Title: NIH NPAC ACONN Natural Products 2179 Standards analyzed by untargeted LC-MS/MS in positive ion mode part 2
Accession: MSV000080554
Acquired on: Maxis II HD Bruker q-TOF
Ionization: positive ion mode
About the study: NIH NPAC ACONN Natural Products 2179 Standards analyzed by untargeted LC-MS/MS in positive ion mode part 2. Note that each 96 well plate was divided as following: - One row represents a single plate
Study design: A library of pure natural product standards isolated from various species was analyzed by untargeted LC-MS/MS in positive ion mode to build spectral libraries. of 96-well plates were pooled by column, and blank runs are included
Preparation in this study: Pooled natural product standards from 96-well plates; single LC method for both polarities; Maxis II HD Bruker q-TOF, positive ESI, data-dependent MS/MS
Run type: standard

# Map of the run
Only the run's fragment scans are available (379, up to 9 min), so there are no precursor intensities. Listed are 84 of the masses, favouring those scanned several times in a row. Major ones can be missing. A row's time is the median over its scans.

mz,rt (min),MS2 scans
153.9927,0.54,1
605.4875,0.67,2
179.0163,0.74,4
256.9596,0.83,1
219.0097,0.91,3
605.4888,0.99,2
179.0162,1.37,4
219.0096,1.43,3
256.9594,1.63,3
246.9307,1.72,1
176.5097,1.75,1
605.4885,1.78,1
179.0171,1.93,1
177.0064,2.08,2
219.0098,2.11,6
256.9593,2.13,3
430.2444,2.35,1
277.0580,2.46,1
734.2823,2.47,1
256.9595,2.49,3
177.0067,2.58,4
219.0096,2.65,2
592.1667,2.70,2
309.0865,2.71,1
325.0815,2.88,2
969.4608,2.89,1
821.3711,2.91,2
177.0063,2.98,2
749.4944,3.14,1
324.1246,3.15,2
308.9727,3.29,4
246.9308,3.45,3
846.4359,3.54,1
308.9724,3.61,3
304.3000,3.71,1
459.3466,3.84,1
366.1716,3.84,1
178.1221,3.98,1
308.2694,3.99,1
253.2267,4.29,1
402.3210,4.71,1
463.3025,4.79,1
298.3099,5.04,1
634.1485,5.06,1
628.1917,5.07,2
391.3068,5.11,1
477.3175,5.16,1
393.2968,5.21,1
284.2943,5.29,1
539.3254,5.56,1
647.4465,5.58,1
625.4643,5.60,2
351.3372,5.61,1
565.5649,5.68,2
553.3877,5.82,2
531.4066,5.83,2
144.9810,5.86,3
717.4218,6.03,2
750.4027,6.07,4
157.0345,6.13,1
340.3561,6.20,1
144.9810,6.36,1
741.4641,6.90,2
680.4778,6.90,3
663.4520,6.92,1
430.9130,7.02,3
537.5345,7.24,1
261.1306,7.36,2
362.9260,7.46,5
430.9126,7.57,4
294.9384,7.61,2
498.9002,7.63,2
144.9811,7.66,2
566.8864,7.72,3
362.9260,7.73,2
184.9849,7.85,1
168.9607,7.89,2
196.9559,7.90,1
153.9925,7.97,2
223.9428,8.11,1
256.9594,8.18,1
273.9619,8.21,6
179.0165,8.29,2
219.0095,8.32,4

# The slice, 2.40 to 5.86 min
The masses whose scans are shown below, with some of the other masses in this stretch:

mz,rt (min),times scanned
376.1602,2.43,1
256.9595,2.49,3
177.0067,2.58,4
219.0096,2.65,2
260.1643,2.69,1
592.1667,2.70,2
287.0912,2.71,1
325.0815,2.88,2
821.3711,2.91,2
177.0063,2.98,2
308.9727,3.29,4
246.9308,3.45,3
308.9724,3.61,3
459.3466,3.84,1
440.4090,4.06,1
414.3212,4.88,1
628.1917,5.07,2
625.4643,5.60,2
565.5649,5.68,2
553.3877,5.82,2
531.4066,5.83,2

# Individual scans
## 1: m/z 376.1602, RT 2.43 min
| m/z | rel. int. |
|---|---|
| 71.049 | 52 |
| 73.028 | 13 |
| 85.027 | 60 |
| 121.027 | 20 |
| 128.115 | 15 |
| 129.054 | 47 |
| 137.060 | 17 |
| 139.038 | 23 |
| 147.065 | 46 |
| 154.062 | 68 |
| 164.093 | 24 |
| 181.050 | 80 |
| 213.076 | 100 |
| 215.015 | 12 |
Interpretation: Ion formula C16H26NO9+; adduct and structure open. (p = 0.99)

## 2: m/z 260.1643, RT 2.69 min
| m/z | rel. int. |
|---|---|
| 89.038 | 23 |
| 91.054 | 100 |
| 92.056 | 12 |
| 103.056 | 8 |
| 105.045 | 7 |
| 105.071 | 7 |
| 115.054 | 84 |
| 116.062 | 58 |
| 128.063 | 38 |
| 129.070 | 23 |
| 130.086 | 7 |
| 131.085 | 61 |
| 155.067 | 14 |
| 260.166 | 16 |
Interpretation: Ion formula C16H22NO2+; adduct and structure open. (p = 0.99)

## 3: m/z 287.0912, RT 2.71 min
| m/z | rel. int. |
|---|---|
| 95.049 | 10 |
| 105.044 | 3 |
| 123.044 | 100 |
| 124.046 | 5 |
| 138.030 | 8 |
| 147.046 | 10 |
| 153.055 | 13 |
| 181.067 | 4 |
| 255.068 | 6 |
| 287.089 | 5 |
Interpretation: Likely formula C16H14O5 ([M+H]+, ion C16H15O5+). (p = 0.96).
Ranked candidates for C16H14O5 [M+H]+:
  Melilitocarpan B, COc1ccc2c(c1O)OCC1c3ccc(O)cc3OC21: 13%
  Nissicarpin, COc1cc(O)c2c(c1)OC1c3ccc(O)cc3OCC21: 4%
  COc1cc(O)c2c(c1)OCC1c3ccc(O)cc3OC21: 3%
  other: 80%

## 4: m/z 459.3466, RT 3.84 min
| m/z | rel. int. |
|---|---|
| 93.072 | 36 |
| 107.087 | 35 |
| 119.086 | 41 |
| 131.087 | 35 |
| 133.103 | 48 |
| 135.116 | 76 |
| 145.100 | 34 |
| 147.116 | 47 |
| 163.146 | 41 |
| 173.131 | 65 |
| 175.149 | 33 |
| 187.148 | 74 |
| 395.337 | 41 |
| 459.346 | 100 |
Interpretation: Likely formula C29H46O4 ([M+H]+, ion C29H47O4+). (p = 0.91).
Ranked candidates for C29H46O4 [M+H]+:
  Platanic acid, CC(=O)C1CCC2(C(=O)O)CCC3(C)C(CCC4C5(C)CCC(O)C(C)(C)C5CCC43C)C12: 20%
  other: 80%

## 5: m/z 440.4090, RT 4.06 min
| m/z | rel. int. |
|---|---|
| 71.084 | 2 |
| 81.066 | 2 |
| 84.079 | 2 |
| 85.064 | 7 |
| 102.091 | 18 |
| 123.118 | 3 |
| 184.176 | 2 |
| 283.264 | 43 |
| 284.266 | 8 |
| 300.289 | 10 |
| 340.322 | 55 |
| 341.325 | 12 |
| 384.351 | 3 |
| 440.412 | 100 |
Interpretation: Likely formula C27H53NO3 ([M+H]+, ion C27H54NO3+). (p = 0.94).
Ranked candidates for C27H53NO3 [M+H]+:
  CCCCCCCCCCCCCCCC(=O)OCCN1C(C)(C)CC(O)CC1(C)C (in silico): 20%
  other: 80%

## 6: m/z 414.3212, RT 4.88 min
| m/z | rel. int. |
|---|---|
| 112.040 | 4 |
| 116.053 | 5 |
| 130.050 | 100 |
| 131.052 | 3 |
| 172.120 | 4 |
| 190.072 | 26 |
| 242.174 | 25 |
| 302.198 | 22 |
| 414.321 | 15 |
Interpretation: Likely formula C23H43NO5 ([M+H]+, ion C23H44NO5+). (p = 0.93)

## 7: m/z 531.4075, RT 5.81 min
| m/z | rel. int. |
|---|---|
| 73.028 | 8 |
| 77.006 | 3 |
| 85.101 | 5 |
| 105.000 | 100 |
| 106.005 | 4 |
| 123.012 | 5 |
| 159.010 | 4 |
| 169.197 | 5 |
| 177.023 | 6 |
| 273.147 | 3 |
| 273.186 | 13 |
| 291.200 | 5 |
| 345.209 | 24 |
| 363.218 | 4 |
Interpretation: Likely formula C30H58O5S ([M+H]+, ion C30H59O5S+). (p = 0.96). Likely class: Carboxylic acids and derivatives.
Ranked candidates for C30H58O5S [M+H]+:
  Didodecyl 3,3'-sulphinylbispropionate, CCCCCCCCCCCCOC(=O)CC[S+]([O-])CCC(=O)OCCCCCCCCCCCC: 44%
  CCCCCCCCCCCCOC(=O)CCSCCC(=O)OCCCCCCC(O)CCCCC: 4%
  CCCCCCCCCCCCOC(=O)CCSCC(O)C(=O)OCCCCCCCCCCCC: 3%
  CCCCCCCCCCCCOC(=O)CCSCCC(=O)OCCCCCCCCCCCCO (in silico): 3%
  other: 46%

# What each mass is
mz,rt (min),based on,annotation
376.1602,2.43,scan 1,C16H26NO9+
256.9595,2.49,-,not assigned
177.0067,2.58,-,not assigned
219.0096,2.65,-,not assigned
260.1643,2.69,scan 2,C16H22NO2+
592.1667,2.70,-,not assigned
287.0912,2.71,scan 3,probably C16H14O5 [M+H]+
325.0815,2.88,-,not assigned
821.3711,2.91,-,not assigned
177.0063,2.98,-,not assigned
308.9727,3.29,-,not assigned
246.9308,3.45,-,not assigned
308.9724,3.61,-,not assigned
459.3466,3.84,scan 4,probably C29H46O4 [M+H]+
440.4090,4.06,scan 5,probably C27H53NO3 [M+H]+
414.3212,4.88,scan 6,probably C23H43NO5 [M+H]+
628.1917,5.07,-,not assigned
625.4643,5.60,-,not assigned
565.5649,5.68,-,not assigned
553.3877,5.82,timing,probably [M+Na]+ of the molecule that gives 531.4066 (C30H58O5S)
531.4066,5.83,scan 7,probably C30H58O5S [M+H]+

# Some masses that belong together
- At 5.83 min, 2 masses probably come from one molecule, C30H58O5S: 531.4066 [M+H]+ and 553.3877 [M+Na]+.